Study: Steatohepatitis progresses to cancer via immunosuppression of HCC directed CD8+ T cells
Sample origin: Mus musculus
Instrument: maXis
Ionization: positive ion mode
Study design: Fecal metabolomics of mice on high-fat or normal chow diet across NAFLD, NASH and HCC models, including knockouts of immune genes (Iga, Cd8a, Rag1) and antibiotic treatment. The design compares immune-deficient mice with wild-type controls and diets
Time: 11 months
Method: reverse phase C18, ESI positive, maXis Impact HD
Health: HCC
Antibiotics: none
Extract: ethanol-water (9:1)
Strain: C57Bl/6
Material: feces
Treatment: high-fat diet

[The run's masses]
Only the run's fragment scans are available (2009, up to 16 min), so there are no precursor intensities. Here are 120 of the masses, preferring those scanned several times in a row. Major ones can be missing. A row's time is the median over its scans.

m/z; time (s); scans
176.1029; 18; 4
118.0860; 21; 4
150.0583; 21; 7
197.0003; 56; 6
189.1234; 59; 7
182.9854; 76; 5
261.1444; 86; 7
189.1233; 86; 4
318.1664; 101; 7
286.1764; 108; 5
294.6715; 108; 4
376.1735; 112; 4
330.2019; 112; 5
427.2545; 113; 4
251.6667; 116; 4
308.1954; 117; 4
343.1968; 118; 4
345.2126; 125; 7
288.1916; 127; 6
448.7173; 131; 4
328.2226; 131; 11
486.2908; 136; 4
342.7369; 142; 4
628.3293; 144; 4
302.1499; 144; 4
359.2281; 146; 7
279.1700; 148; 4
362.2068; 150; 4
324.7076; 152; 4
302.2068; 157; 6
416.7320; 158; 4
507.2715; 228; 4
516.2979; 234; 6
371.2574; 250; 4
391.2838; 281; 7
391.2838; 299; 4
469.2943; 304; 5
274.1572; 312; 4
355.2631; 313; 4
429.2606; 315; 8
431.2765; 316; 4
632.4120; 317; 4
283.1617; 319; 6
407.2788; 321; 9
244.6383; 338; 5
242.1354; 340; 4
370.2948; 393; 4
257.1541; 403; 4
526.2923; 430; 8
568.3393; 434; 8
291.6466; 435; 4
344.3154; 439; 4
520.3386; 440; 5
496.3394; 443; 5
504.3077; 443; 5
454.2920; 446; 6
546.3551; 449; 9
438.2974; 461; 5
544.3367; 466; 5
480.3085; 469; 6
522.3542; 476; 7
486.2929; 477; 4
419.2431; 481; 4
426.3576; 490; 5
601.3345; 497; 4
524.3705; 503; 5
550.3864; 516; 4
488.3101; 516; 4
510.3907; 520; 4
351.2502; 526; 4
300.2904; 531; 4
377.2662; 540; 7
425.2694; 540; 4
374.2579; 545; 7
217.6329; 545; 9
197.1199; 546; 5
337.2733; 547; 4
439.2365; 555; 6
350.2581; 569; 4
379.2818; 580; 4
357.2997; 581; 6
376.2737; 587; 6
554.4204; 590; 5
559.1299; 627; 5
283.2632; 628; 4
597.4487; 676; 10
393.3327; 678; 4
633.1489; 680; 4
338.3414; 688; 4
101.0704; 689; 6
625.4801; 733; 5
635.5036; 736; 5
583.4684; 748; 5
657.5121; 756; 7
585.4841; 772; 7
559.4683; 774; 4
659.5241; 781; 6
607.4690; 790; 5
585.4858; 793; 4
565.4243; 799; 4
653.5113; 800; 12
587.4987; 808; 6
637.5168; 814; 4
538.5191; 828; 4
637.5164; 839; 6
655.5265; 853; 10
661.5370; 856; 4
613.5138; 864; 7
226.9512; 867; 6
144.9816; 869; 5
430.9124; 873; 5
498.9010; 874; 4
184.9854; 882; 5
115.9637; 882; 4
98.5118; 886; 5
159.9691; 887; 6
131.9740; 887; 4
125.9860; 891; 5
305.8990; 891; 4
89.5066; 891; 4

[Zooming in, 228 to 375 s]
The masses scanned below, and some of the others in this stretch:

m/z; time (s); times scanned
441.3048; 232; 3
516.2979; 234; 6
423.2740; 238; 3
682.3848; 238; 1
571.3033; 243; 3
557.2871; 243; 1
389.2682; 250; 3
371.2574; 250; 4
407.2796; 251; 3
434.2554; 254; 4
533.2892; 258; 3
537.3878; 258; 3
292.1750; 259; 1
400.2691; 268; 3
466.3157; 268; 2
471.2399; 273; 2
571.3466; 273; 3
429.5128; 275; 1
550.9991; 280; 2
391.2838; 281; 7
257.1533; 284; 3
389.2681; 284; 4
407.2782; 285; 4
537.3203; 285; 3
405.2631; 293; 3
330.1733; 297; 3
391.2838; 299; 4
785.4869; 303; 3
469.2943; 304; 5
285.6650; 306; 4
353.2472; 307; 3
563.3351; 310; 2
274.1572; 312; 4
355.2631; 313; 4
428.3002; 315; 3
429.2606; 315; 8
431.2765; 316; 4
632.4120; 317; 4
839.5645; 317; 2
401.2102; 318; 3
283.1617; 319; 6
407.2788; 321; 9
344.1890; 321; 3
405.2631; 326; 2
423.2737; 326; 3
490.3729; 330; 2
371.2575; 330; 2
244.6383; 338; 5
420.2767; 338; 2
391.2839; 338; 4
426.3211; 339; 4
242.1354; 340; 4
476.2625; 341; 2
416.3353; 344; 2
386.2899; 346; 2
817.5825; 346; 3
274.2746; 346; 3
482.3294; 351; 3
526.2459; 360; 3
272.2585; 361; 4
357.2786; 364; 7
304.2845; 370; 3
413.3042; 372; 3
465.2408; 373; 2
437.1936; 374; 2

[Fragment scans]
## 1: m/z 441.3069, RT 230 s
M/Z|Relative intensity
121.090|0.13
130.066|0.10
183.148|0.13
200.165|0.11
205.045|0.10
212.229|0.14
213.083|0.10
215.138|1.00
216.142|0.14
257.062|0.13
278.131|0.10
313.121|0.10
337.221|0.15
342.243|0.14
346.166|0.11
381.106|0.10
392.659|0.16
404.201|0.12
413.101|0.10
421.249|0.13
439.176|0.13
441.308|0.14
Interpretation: Composition C22H41N4O5+; not identified further. This scan alone may not settle the call.

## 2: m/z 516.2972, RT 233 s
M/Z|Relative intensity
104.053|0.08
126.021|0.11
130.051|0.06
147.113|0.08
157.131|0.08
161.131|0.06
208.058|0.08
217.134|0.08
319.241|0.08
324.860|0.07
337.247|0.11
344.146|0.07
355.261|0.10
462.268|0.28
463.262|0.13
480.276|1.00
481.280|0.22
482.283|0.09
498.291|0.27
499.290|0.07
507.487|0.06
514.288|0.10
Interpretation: Composition C26H46NO7S+; not identified further. This scan alone may not settle the call.

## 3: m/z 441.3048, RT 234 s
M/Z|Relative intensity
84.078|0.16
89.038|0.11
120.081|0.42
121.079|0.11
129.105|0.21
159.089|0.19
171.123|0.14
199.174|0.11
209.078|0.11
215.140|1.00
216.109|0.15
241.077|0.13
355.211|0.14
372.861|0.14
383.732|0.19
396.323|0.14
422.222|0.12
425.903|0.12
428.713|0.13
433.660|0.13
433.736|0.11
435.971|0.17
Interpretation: Best ion formula, uncertain: C22H41N4O5+. This scan alone may not settle the call.

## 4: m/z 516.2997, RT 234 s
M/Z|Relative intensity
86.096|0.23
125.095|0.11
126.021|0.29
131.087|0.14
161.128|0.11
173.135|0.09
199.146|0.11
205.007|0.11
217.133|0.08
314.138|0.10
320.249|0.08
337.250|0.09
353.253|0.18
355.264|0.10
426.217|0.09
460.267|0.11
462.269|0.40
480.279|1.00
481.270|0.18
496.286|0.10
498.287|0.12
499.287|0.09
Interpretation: Composition C26H46NO7S+; not identified further.

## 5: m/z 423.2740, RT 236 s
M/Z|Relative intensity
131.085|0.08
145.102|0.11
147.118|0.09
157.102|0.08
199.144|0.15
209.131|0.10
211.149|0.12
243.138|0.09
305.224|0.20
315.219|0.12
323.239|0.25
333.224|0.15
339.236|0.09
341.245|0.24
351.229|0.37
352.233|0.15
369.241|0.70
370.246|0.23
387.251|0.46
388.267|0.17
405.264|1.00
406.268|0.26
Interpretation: Ion C24H39O6+, likely [M+H]+ of C24H38O6; structure open. Confidence 0.78. Class: Steroids and steroid derivatives. This scan alone may not settle the call.
Structure candidates for C24H38O6 [M+H]+, most likely first: 13% CC(CCC(=O)O)C1CCC2C3C(O)CC4CC(O)CCC4(C)C3C(=O)C(O)C12C; 12% CC(C=CC(=O)O)C1CCC2C3C(O)C(O)C4CC(O)CCC4(C)C3CC(O)C12C; 5% CC(CCC(=O)O)C1CCC2C3C(O)CC4CC(O)CCC4(C)C3(O)CC(=O)C12C; 70% none of these
Fragment ions: 131.085 C10H11+; 145.102 C11H13+; 305.224 C23H29+; 341.245 C23H33O2+; 351.229 C24H31O2+; 369.241 C24H33O3+; 387.251 C24H35O4+; 405.264 C24H37O5+

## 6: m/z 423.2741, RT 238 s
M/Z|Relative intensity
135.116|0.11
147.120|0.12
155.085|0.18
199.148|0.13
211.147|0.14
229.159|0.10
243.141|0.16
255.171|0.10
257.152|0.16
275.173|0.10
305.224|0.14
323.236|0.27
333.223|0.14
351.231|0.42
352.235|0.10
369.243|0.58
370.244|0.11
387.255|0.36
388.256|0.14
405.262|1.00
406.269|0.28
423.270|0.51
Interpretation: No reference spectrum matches. Ranked ion formulas (unconfirmed): C24H39O6+ 0.92. Under C24H39O6+: fragments: 405.262 C24H37O5+, 369.243 C24H33O3+, 351.231 C24H31O2+, 323.236 C23H31O+, 305.224 C23H29+, 229.159 C16H21O+, 211.147 C16H19+, 199.148 C15H19+, 155.085 C12H11+, 135.116 C10H15+. Precursor loses H2O to 405.262, 3 H2O to 369.243.

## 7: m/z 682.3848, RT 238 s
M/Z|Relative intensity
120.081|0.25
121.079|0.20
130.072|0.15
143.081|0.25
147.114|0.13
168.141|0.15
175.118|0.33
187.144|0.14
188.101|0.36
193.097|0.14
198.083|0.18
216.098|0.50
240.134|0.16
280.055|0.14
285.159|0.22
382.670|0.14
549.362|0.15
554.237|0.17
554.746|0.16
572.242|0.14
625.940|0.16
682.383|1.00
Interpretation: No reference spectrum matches. No confident formula. By mass alone: 143.081 C6H11N2O2+, 120.081 C8H10N+. Often a marker: 120.081 (phenylalanine immonium); isomers are possible.

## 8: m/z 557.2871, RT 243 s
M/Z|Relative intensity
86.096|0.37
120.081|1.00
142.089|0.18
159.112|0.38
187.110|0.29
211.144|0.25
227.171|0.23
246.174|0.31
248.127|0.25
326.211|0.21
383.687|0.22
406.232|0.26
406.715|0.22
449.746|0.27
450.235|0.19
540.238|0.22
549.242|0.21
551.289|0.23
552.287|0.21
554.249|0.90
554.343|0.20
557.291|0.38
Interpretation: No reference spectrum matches. No confident formula. By mass alone: 120.081 C8H10N+, 86.096 C5H12N+. Often a marker: 120.081 (phenylalanine immonium), 86.096 (leucine or isoleucine immonium); isomers are possible.

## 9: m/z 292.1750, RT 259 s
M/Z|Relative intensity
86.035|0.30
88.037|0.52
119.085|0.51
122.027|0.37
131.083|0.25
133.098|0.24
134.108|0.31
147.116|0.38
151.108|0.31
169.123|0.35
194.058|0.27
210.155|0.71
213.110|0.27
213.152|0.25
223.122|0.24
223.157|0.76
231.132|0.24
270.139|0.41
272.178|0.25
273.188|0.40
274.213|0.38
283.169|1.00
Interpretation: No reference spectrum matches. No confident formula.

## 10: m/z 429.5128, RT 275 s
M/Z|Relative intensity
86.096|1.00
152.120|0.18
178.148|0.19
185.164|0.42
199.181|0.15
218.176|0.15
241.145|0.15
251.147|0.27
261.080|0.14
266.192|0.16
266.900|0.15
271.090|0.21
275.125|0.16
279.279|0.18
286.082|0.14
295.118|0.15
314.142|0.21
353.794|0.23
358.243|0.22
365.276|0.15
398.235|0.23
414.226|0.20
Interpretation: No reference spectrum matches. No confident formula. By mass alone: 86.096 C5H12N+. Often a marker: 86.096 (leucine or isoleucine immonium); isomers are possible.

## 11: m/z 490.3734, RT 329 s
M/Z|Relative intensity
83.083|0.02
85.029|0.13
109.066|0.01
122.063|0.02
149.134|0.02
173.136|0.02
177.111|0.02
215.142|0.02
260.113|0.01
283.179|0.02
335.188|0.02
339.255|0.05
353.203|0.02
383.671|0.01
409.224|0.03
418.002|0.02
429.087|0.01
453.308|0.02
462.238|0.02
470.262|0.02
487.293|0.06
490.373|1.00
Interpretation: Best ion formula, uncertain: C26H52NO7+.

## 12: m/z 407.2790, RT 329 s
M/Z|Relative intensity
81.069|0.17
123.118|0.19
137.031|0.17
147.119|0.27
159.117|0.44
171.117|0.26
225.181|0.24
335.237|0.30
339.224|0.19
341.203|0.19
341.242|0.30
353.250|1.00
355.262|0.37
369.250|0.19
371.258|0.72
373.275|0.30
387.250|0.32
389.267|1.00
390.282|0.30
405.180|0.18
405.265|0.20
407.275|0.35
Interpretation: Ion C24H39O5+, likely [M+H]+ of C24H38O5; structure open.

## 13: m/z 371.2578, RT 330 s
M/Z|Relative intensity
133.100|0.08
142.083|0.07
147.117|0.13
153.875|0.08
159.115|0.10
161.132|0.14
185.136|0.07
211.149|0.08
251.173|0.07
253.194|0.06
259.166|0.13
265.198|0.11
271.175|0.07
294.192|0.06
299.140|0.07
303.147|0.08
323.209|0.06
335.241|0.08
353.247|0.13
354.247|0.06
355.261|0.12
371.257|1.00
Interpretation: Composition C24H35O3+; not identified further.

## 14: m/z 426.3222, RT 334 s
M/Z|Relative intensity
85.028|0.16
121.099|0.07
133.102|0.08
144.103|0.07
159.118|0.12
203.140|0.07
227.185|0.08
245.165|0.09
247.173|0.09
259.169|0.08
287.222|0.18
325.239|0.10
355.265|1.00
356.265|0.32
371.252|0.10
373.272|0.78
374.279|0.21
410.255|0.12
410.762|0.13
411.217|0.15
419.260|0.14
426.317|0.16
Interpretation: Composition C24H44NO5+; not identified further.

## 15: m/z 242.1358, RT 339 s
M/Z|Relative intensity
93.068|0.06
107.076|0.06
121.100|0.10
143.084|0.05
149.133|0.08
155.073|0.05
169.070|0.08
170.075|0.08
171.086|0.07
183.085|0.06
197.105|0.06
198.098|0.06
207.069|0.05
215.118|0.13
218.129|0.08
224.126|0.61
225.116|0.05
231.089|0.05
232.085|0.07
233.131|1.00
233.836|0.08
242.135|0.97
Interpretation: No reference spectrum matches. No confident formula. Precursor loses H2O to 224.126.

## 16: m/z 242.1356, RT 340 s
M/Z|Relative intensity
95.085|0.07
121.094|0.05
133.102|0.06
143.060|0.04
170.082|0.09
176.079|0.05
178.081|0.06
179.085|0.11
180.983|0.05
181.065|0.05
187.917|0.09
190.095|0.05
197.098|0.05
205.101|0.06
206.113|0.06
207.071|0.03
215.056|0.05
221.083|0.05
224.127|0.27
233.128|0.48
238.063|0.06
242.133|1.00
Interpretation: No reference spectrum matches. No confident formula. Precursor loses 2 H2O to 206.113.

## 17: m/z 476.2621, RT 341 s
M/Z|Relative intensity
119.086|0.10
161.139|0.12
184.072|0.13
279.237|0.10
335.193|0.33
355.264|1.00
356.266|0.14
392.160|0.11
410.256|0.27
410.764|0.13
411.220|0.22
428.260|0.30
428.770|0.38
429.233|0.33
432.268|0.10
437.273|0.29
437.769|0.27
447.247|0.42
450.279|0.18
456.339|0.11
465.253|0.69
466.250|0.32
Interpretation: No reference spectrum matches. No confident formula. By mass alone: 161.139 C6H17N4O+, 119.086 C9H11+.

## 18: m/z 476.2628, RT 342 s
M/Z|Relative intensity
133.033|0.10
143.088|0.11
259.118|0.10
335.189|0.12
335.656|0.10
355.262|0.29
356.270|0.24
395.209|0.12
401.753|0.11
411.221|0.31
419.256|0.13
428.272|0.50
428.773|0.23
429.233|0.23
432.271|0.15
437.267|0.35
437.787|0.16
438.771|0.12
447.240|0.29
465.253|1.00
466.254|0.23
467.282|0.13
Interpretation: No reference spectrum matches. No confident formula. Precursor loses CO2 to 432.271.

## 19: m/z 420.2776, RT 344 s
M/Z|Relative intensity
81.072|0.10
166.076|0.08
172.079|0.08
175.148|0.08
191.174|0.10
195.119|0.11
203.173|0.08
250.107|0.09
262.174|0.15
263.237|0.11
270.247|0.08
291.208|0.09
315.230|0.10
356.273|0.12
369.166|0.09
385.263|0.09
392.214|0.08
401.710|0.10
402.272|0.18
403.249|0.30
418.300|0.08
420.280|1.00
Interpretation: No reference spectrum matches. No confident formula.

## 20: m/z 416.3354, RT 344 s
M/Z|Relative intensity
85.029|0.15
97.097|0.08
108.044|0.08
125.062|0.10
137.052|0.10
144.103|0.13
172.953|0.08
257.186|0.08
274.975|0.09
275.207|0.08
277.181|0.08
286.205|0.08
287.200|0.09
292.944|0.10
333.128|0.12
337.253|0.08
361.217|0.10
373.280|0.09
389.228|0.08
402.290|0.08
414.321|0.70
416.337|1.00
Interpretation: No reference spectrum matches. No confident formula. By mass alone: 108.044 C6H6NO+.

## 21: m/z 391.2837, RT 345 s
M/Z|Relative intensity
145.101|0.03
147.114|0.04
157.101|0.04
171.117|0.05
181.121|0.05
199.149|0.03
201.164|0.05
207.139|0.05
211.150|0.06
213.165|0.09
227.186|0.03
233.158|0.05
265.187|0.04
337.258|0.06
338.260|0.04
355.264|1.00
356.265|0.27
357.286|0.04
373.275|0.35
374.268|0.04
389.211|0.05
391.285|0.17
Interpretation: Composition C24H39O4+; not identified further. This scan alone may not settle the call.

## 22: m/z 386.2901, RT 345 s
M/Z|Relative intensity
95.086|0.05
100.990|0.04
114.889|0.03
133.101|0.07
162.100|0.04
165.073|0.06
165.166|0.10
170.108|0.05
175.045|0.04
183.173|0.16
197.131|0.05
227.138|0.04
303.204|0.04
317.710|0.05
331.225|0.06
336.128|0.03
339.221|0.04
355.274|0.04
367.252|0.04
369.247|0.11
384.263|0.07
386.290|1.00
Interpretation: Composition C21H40NO5+; not identified further. This scan alone may not settle the call.

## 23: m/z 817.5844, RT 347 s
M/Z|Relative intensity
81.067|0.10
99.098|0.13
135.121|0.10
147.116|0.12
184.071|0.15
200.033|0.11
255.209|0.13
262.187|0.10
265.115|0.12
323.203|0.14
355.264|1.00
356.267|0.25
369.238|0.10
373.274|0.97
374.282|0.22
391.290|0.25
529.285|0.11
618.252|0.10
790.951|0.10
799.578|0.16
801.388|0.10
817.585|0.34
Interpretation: Best ion formula, uncertain: C48H81O10+.

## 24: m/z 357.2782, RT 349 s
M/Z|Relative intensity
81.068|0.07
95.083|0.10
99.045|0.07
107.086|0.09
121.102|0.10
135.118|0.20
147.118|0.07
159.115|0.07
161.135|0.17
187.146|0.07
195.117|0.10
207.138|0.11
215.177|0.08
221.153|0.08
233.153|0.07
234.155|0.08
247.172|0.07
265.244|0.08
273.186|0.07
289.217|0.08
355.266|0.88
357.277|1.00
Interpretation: Best ion formula, uncertain: C24H37O2+.

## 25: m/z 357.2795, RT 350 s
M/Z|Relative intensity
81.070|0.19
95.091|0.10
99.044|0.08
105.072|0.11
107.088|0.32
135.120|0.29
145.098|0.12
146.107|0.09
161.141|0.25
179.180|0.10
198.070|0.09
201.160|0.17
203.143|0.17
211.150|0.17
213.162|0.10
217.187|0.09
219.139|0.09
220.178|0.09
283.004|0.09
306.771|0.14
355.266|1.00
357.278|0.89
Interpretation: Composition C24H37O2+; not identified further. This scan alone may not settle the call.

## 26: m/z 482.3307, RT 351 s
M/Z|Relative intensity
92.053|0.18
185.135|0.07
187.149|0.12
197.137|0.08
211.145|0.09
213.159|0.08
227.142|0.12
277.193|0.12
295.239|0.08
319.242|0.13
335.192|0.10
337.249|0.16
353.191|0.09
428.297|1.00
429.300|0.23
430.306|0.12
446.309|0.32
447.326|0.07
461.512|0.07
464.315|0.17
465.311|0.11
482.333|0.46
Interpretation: Tentatively CSCCNC(=O)CCC(C)C1CCC2C3C(O)CC4CC(O)CCC4(C)C3CC(O)C12C or a related isomer (C27H47NO4S, [M+H]+). Confidence 0.52. Class: Steroids and steroid derivatives. This scan alone may not settle the call.
Structure candidates for C27H47NO4S [M+H]+, most likely first: 37% CSCCNC(=O)CCC(C)C1CCC2C3C(O)CC4CC(O)CCC4(C)C3CC(O)C12C; 11% CSCCNC(=O)CCC(C)C1CCC2C3C(O)C(O)C4CC(O)CCC4(C)C3CCC12C; 52% none of these
Fragment ions: 92.053 C3H10NS+; 185.135 C11H21S+; 227.142 C16H19O+; 319.242 C24H31+; 428.297 C27H42NOS+; 446.309 C27H44NO2S+; 482.333 C27H48NO4S+ precursor

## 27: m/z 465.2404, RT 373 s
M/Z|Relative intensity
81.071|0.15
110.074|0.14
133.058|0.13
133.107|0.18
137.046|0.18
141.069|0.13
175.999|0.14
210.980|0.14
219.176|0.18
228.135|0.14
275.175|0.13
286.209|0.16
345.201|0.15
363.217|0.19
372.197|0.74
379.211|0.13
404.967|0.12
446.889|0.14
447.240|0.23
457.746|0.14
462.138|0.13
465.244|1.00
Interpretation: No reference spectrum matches. No confident formula. By mass alone: 141.069 C11H9+.

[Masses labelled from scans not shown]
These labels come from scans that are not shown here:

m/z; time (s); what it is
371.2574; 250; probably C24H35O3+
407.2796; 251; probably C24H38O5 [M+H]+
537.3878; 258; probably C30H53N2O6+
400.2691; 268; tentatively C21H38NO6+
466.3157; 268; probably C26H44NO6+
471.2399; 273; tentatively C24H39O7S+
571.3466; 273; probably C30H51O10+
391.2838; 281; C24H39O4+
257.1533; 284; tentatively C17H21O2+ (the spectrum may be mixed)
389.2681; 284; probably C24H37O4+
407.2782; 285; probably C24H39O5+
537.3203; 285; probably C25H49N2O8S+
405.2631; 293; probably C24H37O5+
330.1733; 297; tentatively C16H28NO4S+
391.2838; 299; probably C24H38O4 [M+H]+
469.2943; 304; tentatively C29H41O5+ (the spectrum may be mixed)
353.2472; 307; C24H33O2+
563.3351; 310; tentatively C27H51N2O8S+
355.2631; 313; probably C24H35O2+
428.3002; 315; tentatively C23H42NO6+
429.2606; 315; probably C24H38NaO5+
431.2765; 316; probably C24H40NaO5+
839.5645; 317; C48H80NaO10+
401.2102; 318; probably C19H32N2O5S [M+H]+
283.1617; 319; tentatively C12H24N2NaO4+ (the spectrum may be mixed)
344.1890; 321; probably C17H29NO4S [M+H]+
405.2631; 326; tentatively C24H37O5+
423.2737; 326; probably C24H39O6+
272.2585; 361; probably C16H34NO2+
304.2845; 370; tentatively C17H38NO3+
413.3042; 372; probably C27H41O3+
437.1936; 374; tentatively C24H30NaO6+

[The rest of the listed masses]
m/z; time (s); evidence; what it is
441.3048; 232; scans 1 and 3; probably C22H41N4O5+
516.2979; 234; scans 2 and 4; probably C26H46NO7S+
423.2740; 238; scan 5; probably C24H38O6 [M+H]+
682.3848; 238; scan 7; unknown
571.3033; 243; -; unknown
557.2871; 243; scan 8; unknown
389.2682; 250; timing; probably [M+H-H2O]+ of the molecule that gives 407.2796 (C24H38O5)
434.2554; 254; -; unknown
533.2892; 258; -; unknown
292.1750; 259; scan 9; unknown
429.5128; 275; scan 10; unknown
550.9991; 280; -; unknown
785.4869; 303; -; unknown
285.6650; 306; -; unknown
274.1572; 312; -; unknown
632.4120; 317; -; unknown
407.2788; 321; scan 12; probably C24H38O5 [M+H]+
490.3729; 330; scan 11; tentatively C26H52NO7+
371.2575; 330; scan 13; probably C24H35O3+
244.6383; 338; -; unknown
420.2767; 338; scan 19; unknown
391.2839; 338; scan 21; probably C24H39O4+
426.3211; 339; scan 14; probably C24H44NO5+
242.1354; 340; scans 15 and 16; unknown
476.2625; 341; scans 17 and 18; unknown
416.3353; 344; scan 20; unknown
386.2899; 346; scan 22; probably C21H40NO5+
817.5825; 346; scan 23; tentatively C48H81O10+
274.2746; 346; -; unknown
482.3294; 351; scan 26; tentatively CSCCNC(=O)CCC(C)C1CCC2C3C(O)CC4CC(O)CCC4(C)C3CC(O)C12C or an isomer, C27H47NO4S [M+H]+
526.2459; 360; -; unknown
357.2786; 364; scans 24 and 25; tentatively C24H37O2+
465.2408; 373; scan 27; unknown

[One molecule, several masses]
- At 251 s, 2 masses probably come from one molecule, C24H38O5: 407.2796 [M+H]+ and 389.2682 [M+H-H2O]+.